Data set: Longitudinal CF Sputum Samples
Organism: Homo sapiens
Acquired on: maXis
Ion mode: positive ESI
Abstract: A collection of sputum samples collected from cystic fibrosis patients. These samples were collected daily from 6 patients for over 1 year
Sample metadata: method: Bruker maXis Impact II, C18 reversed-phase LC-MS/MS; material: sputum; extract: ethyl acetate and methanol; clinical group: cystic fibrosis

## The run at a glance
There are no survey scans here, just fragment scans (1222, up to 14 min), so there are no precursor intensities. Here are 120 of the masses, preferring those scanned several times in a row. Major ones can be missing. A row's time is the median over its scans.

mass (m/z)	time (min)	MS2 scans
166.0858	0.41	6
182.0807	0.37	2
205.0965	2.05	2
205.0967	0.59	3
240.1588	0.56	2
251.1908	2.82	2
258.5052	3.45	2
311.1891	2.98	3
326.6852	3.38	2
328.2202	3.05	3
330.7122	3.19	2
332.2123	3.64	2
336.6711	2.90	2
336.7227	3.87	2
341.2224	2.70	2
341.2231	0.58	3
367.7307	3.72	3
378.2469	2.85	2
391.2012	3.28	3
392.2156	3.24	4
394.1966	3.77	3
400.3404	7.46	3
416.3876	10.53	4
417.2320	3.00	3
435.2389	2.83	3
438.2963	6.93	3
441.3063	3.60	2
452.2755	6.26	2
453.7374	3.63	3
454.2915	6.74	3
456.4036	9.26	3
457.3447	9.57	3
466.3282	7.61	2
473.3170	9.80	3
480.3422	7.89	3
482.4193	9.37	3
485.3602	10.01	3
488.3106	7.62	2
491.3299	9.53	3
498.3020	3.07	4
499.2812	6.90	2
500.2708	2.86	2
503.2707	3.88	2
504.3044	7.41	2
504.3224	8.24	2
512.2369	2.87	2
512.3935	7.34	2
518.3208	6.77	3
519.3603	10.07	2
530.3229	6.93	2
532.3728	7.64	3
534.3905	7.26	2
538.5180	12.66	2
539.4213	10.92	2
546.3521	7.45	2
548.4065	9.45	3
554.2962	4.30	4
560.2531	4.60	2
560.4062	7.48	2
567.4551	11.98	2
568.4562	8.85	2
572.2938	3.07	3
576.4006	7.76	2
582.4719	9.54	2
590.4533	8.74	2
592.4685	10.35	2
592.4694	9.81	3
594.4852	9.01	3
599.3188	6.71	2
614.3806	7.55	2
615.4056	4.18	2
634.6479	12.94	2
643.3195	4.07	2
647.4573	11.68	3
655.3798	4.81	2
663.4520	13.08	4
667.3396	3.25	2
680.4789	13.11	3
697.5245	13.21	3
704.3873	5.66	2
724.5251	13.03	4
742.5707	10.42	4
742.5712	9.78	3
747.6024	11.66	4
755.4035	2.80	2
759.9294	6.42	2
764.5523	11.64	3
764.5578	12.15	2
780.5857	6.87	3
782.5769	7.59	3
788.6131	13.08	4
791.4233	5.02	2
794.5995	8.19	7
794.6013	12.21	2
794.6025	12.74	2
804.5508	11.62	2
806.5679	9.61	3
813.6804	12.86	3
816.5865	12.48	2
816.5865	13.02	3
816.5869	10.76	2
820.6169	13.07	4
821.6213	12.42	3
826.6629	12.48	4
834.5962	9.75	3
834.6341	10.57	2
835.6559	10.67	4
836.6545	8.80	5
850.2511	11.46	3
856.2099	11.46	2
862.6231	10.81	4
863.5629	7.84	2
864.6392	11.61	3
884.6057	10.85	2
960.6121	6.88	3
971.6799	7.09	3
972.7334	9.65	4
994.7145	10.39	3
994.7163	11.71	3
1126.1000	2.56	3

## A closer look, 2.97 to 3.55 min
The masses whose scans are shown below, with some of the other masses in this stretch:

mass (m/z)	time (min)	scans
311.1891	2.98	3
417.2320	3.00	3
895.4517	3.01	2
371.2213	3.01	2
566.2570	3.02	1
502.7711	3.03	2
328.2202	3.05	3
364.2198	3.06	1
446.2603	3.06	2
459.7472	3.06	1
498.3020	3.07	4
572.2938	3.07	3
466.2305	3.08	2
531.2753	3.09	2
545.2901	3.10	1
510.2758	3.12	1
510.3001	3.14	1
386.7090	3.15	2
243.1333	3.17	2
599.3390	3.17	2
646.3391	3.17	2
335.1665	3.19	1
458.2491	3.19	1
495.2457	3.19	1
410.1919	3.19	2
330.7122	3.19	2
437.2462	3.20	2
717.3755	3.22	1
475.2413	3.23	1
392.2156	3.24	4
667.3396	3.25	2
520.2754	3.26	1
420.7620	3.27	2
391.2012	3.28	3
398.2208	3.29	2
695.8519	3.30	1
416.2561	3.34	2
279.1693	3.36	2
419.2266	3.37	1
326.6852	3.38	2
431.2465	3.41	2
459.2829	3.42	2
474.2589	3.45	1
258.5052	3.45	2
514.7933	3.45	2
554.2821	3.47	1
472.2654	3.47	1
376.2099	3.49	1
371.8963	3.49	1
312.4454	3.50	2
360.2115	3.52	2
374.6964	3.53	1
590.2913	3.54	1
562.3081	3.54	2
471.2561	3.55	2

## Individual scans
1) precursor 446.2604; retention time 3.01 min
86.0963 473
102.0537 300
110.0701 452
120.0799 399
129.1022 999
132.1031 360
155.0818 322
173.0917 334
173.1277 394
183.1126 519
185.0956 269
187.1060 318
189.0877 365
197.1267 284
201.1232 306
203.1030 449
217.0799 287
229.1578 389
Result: Tentative composition C19H36N5O7+. The call may need more than this one scan. (p = 0.53).
Annotated peaks:
m/z 86.0963 C5H12N+
m/z 110.0701 C5H8N3+
m/z 120.0799 C8H10N+
m/z 129.1022 C6H13N2O+
m/z 155.0818 C7H11N2O2+
m/z 173.0917 C7H13N2O3+
m/z 173.1277 C8H17N2O2+
m/z 183.1126 C9H15N2O2+
m/z 185.0956 C13H13O+
m/z 197.1267 C8H15N5O+•
m/z 201.1232 C9H17N2O3+
m/z 203.1030 C8H15N2O4+
m/z 217.0799 C6H11N5O4+•
m/z 229.1578 C16H21O+

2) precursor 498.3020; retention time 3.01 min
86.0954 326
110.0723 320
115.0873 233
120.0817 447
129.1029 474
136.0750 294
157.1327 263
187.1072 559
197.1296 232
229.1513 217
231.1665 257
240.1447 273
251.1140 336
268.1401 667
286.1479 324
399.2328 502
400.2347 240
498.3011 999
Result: C22H40N7O6+; most likely C22H39N7O6 as [M+H]+. No structure assigned. This scan alone may not settle the call. (p = 0.91).
Structure candidates for C22H39N7O6 [M+H]+, most likely first:
CC(C)CC(NC(=O)C(CCCNC(=N)N)NC(=O)C1CCC(=O)N1)C(=O)NC(C(=O)O)C(C)C (in silico): 0.11
CCC(C)C(NC(=O)C(CCCNC(=N)N)NC(=O)C1CCC(=O)N1)C(=O)NC(C(=O)O)C(C)C (in silico): 0.04
other: 0.85
Annotated peaks:
m/z 86.0954 C5H12N+
m/z 115.0873 C5H11N2O+
m/z 129.1029 C6H13N2O+
m/z 136.0750 C8H10NO+
m/z 157.1327 C8H17N2O+
m/z 187.1072 C8H15N2O3+
m/z 240.1447 C10H18N5O2+
m/z 251.1140 C11H15N4O3+
m/z 268.1401 C11H18N5O3+
m/z 399.2328 C17H31N6O5+ loss of C5H9NO
m/z 498.3011 precursor

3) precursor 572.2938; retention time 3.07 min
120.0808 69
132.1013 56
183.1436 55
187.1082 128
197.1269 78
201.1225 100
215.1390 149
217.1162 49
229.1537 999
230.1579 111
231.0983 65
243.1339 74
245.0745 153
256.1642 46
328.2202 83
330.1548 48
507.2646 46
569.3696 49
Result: By mass alone: 132.1013 C6H14NO2+, 120.0808 C8H10N+.

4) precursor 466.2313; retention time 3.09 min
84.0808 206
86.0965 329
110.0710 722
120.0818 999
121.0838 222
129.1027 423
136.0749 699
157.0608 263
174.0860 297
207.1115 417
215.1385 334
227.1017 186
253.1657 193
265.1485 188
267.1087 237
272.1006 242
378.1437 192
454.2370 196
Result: By mass alone: 157.0608 C6H9N2O3+, 136.0749 C8H10NO+, 110.0710 C5H8N3+, 86.0965 C5H12N+, 84.0808 C5H10N+. Commonly read as 136.0749 (tyrosine immonium), 110.0710 (histidine immonium), 86.0965 (leucine or isoleucine immonium), though other structures fit.

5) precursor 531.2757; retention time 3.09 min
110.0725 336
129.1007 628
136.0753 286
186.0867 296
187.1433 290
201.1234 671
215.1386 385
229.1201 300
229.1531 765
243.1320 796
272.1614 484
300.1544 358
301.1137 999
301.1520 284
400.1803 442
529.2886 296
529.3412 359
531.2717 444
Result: Tentative composition C22H39N6O9+. The call may need more than this one scan. (p = 0.53).
Annotated peaks:
m/z 136.0753 C8H10NO+
m/z 186.0867 C7H12N3O3+
m/z 187.1433 C9H19N2O2+
m/z 201.1234 C9H17N2O3+
m/z 215.1386 C10H19N2O3+
m/z 229.1201 C13H15N3O+•
m/z 243.1320 C9H17N5O3+•
m/z 300.1544 C13H22N3O5+
m/z 301.1137 C11H17N4O6+
m/z 301.1520 C14H23NO6+•
m/z 400.1803 C16H26N5O7+ loss of C6H13NO2
m/z 531.2717 precursor

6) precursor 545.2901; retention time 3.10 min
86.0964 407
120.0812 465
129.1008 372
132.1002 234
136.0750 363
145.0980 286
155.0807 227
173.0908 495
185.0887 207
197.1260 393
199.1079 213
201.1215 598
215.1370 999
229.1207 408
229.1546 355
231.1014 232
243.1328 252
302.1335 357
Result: Tentative composition C23H41N6O9+. The call may need more than this one scan. (p = 0.53).
Annotated peaks:
m/z 86.0964 C5H12N+
m/z 120.0812 C8H10N+
m/z 136.0750 C8H10NO+
m/z 155.0807 C7H11N2O2+
m/z 173.0908 C7H13N2O3+
m/z 197.1260 C8H15N5O+•
m/z 199.1079 C9H15N2O3+
m/z 229.1207 C13H15N3O+•
m/z 229.1546 C11H21N2O3+
m/z 231.1014 C14H15O3+
m/z 243.1328 C11H19N2O4+
m/z 302.1335 C12H20N3O6+

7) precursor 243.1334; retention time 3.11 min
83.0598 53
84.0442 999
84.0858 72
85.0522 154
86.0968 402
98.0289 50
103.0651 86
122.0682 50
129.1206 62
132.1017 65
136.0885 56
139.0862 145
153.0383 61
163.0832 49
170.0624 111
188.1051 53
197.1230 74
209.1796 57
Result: C11H19N2O4+; most likely C11H18N2O4 as [M+H]+. No structure assigned. (p = 0.88). Likely class: Carboxylic acids and derivatives.
Structure candidates for C11H18N2O4 [M+H]+, most likely first:
Pyroglutamylleucine, CC(C)CC(NC(=O)C1CCC(=O)N1)C(=O)O: 0.13
other: 0.87
Annotated peaks:
m/z 83.0598 C4H7N2+ loss of C7H12O4
m/z 84.0442 C4H6NO+ loss of C7H13NO3
m/z 86.0968 C5H12N+ loss of C6H7NO4
m/z 132.1017 C6H14NO2+ loss of C5H5NO2
m/z 139.0862 C7H11N2O+ loss of C4H8O3

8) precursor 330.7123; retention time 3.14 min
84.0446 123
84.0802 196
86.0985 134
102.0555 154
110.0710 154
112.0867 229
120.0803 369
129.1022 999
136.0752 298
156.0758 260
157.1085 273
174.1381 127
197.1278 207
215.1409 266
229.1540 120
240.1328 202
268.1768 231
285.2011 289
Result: By mass alone: 129.1022 C6H13N2O+, 120.0803 C8H10N+, 112.0867 C5H10N3+, 110.0710 C5H8N3+, 84.0802 C5H10N+, 84.0446 C4H6NO+. Commonly read as 120.0803 (phenylalanine immonium), 110.0710 (histidine immonium), 84.0802 (lysine or pipecolate immonium), though other structures fit.

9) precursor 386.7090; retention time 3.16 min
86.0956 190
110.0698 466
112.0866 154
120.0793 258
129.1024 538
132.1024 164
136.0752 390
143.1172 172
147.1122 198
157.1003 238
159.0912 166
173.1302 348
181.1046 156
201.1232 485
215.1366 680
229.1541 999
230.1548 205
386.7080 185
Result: By mass alone: 159.0912 C10H11N2+, 157.1003 C12H13+, 147.1122 C6H15N2O2+, 143.1172 C7H15N2O+, 136.0752 C8H10NO+, 129.1024 C6H13N2O+, 112.0866 C5H10N3+. Commonly read as 159.0912 (tryptophan immonium), 136.0752 (tyrosine immonium), though other structures fit.

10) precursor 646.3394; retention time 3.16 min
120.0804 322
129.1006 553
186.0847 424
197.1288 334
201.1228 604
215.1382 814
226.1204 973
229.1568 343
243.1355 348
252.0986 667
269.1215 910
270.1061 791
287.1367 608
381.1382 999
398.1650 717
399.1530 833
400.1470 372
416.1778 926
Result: By mass alone: 120.0804 C8H10N+. Commonly read as 120.0804 (phenylalanine immonium), though other structures fit.

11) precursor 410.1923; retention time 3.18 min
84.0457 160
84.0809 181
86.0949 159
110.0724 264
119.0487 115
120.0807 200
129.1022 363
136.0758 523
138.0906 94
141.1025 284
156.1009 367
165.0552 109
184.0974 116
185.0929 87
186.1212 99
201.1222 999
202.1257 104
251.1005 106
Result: C19H28N3O7+; most likely C19H27N3O7 as [M+H]+. No structure assigned. (p = 0.90). Likely class: Polypeptides.
Annotated peaks:
m/z 84.0809 C5H10N+
m/z 119.0487 C8H7O+
m/z 120.0807 C8H10N+
m/z 129.1022 C6H13N2O+
m/z 136.0758 C8H10NO+
m/z 138.0906 C8H12NO+
m/z 141.1025 C7H13N2O+
m/z 156.1009 C8H14NO2+
m/z 165.0552 C9H9O3+
m/z 184.0974 C9H14NO3+
m/z 201.1222 C9H17N2O3+

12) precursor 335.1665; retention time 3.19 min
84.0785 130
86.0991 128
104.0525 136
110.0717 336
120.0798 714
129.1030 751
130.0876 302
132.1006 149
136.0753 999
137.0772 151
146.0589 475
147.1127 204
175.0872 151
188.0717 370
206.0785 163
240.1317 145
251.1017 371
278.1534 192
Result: Not annotated.

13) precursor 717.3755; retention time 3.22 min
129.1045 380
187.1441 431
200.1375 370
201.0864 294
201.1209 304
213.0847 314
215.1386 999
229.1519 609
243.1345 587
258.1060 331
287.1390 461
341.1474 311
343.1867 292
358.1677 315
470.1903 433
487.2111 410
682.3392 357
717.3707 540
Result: Mass differences fit H2O + NH3 to 682.3392.

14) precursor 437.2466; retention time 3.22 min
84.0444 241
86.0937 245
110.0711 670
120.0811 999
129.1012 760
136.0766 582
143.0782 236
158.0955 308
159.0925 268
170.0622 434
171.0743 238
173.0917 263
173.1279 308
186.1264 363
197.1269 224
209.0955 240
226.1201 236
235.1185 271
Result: By mass alone: 173.1279 C8H17N2O2+, 173.0917 C7H13N2O3+, 158.0955 C11H12N+, 110.0711 C5H8N3+, 84.0444 C4H6NO+. Commonly read as 110.0711 (histidine immonium), 84.0444 (glutamate or glutamine fragment), though other structures fit.

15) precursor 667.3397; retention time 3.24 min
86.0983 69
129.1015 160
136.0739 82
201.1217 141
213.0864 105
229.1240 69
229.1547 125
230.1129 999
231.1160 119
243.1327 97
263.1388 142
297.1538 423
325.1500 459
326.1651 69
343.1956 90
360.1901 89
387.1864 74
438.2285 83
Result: By mass alone: 129.1015 C6H13N2O+.

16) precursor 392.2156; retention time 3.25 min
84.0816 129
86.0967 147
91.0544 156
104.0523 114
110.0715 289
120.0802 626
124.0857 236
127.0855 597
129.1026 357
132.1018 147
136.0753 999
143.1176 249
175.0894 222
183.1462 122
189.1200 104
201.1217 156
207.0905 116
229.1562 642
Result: Tentative composition C20H30N3O5+. This scan alone may not settle the call. (p = 0.75).
Structure candidates for C20H29N3O5 [M+H]+, most likely first:
Tyr-Pro-Ile, CCC(C)C(NC(=O)C1CCCN1C(=O)C(N)Cc1ccc(O)cc1)C(=O)O: 0.15
Tyr-Pro-Leu, CC(C)CC(NC(=O)C1CCCN1C(=O)C(N)Cc1ccc(O)cc1)C(=O)O: 0.08
other: 0.77
Annotated peaks:
m/z 86.0967 C5H12N+
m/z 91.0544 C7H7+
m/z 110.0715 C5H8N3+
m/z 120.0802 C8H10N+
m/z 124.0857 C6H10N3+
m/z 127.0855 C6H11N2O+
m/z 129.1026 C6H13N2O+
m/z 132.1018 C6H14NO2+
m/z 136.0753 C8H10NO+
m/z 143.1176 C7H15N2O+
m/z 207.0905 C14H11N2+
m/z 229.1562 C14H19N3+•

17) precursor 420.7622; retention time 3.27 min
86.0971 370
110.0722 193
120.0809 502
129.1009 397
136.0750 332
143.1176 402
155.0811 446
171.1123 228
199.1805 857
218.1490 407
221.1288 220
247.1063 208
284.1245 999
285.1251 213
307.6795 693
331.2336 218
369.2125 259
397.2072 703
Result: By mass alone: 171.1123 C8H15N2O2+, 155.0811 C7H11N2O2+, 143.1176 C7H15N2O+, 136.0750 C8H10NO+, 120.0809 C8H10N+. Commonly read as 136.0750 (tyrosine immonium), 120.0809 (phenylalanine immonium), though other structures fit.

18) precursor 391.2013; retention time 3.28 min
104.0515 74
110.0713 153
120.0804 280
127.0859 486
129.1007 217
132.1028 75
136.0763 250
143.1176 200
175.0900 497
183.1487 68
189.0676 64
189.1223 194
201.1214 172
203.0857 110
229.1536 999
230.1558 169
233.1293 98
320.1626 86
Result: By mass alone: 143.1176 C7H15N2O+, 127.0859 C6H11N2O+, 120.0804 C8H10N+, 110.0713 C5H8N3+. Commonly read as 120.0804 (phenylalanine immonium), 110.0713 (histidine immonium), though other structures fit.

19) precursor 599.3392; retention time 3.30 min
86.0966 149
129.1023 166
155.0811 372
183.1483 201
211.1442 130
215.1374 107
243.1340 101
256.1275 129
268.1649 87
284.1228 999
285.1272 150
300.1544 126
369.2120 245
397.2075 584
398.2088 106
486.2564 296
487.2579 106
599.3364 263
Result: C27H47N6O9+; most likely C27H46N6O9 as [M+H]+. No structure assigned. (p = 0.81).
Annotated peaks:
m/z 86.0966 C5H12N+
m/z 129.1023 C6H13N2O+
m/z 155.0811 C7H11N2O2+
m/z 183.1483 C10H19N2O+
m/z 211.1442 C11H19N2O2+
m/z 256.1275 C9H16N6O3+•
m/z 268.1649 C13H22N3O3+
m/z 284.1228 C12H18N3O5+
m/z 300.1544 C13H22N3O5+
m/z 397.2075 C18H29N4O6+
m/z 599.3364 precursor

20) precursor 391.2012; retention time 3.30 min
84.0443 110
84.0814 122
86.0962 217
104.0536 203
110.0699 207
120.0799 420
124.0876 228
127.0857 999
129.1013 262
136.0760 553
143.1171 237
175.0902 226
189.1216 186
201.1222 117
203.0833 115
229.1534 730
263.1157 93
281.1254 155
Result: By mass alone: 143.1171 C7H15N2O+, 86.0962 C5H12N+, 84.0443 C4H6NO+. Commonly read as 86.0962 (leucine or isoleucine immonium), though other structures fit.

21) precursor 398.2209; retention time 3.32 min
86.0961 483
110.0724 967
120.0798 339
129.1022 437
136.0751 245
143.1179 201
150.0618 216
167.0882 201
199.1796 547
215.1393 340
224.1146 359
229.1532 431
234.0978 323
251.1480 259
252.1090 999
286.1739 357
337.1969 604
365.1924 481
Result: By mass alone: 143.1179 C7H15N2O+, 136.0751 C8H10NO+, 129.1022 C6H13N2O+, 86.0961 C5H12N+. Commonly read as 136.0751 (tyrosine immonium), 86.0961 (leucine or isoleucine immonium), though other structures fit.

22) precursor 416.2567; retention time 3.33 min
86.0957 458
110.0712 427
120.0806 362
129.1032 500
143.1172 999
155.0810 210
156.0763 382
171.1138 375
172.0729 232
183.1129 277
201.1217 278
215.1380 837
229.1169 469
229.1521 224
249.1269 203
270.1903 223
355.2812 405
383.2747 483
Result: By mass alone: 156.0763 C6H10N3O2+, 155.0810 C7H11N2O2+, 143.1172 C7H15N2O+, 120.0806 C8H10N+, 110.0712 C5H8N3+, 86.0957 C5H12N+. Commonly read as 120.0806 (phenylalanine immonium), 110.0712 (histidine immonium), 86.0957 (leucine or isoleucine immonium), though other structures fit.

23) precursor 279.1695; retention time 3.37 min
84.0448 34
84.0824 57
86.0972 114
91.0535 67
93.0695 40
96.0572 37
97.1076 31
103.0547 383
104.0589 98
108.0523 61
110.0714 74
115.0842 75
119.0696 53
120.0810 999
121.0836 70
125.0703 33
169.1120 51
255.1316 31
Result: Tentatively 2-[[(2S)-2-amino-3-phenylpropanoyl]amino]hexanoic acid, CCCCC(NC(=O)C(N)Cc1ccccc1)C(=O)O or a related isomer (C15H22N2O3, [M+H]+). (p = 0.52). Likely class: Carboxylic acids and derivatives.
Annotated peaks:
m/z 91.0535 C7H7+ loss of C8H16N2O3
m/z 103.0547 C8H7+ loss of C7H16N2O3
m/z 119.0696 C5H11O3+ loss of C10H12N2
m/z 120.0810 C8H10N+ loss of C7H13NO3

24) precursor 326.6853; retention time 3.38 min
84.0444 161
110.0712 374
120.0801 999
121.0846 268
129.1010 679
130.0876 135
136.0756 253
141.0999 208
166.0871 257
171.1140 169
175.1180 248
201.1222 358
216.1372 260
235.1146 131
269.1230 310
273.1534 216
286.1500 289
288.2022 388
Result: By mass alone: 120.0801 C8H10N+, 110.0712 C5H8N3+, 84.0444 C4H6NO+. Commonly read as 120.0801 (phenylalanine immonium), 110.0712 (histidine immonium), 84.0444 (glutamate or glutamine fragment), though other structures fit.

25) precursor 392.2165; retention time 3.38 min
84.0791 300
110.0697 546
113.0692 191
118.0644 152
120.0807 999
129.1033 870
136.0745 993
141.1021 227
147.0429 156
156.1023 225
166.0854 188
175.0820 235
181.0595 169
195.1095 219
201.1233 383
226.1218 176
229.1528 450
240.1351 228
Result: Tentative composition C20H30N3O5+. This scan alone may not settle the call. (p = 0.71).
Annotated peaks:
m/z 118.0644 C8H8N+
m/z 120.0807 C8H10N+
m/z 136.0745 C8H10NO+
m/z 141.1021 C7H13N2O+
m/z 147.0429 C9H7O2+
m/z 156.1023 C8H14NO2+
m/z 166.0854 C9H12NO2+
m/z 181.0595 C8H9N2O3+
m/z 201.1233 C9H17N2O3+ loss of C11H13NO2
m/z 226.1218 C15H16NO+ loss of C5H14N2O4
m/z 240.1351 C13H20O4+•

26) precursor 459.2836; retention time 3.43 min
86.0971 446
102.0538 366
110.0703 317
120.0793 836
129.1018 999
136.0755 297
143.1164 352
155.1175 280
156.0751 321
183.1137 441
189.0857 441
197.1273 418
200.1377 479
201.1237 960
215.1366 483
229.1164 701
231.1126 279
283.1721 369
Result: By mass alone: 155.1175 C8H15N2O+, 136.0755 C8H10NO+, 129.1018 C6H13N2O+. Commonly read as 136.0755 (tyrosine immonium), though other structures fit.

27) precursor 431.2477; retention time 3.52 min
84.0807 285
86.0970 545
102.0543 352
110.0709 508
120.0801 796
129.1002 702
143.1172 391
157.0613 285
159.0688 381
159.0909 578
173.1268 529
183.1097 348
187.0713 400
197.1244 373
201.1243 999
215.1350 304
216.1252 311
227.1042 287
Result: By mass alone: 159.0909 C10H11N2+, 143.1172 C7H15N2O+, 120.0801 C8H10N+, 110.0709 C5H8N3+, 102.0543 C4H8NO2+, 84.0807 C5H10N+. Commonly read as 159.0909 (tryptophan immonium), 120.0801 (phenylalanine immonium), 110.0709 (histidine immonium), though other structures fit.

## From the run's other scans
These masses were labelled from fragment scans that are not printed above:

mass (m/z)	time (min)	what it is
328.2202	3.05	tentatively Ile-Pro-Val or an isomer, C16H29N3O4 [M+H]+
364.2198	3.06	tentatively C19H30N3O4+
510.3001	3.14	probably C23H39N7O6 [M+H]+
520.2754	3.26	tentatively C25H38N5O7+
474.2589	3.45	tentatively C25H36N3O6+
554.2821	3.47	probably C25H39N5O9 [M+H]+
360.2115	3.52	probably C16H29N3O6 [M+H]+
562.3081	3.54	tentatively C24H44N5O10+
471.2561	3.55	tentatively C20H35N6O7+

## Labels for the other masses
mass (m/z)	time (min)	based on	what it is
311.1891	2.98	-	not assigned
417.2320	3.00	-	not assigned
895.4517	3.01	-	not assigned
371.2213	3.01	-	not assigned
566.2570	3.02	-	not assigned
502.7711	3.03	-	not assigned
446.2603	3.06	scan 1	tentatively C19H36N5O7+
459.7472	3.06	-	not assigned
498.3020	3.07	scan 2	probably C22H39N7O6 [M+H]+
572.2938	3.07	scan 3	not assigned
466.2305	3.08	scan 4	not assigned
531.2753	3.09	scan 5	tentatively C22H39N6O9+
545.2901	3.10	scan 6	tentatively C23H41N6O9+
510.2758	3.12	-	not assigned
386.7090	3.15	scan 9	not assigned
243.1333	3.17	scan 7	probably C11H18N2O4 [M+H]+
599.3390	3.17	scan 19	probably C27H46N6O9 [M+H]+
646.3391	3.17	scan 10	not assigned
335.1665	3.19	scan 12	not assigned
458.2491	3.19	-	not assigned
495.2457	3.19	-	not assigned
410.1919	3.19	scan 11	probably C19H27N3O7 [M+H]+
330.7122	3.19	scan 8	not assigned
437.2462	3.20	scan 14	not assigned
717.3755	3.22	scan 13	not assigned
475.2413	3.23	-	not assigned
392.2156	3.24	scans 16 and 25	tentatively C20H30N3O5+
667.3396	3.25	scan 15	not assigned
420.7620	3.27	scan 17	not assigned
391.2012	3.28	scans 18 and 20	not assigned
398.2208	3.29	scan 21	not assigned
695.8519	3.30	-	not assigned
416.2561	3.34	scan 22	not assigned
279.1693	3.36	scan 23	tentatively 2-[[(2S)-2-amino-3-phenylpropanoyl]amino]hexanoic acid or an isomer, C15H22N2O3 [M+H]+
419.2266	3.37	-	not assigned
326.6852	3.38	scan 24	not assigned
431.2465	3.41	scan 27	not assigned
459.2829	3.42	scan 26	not assigned
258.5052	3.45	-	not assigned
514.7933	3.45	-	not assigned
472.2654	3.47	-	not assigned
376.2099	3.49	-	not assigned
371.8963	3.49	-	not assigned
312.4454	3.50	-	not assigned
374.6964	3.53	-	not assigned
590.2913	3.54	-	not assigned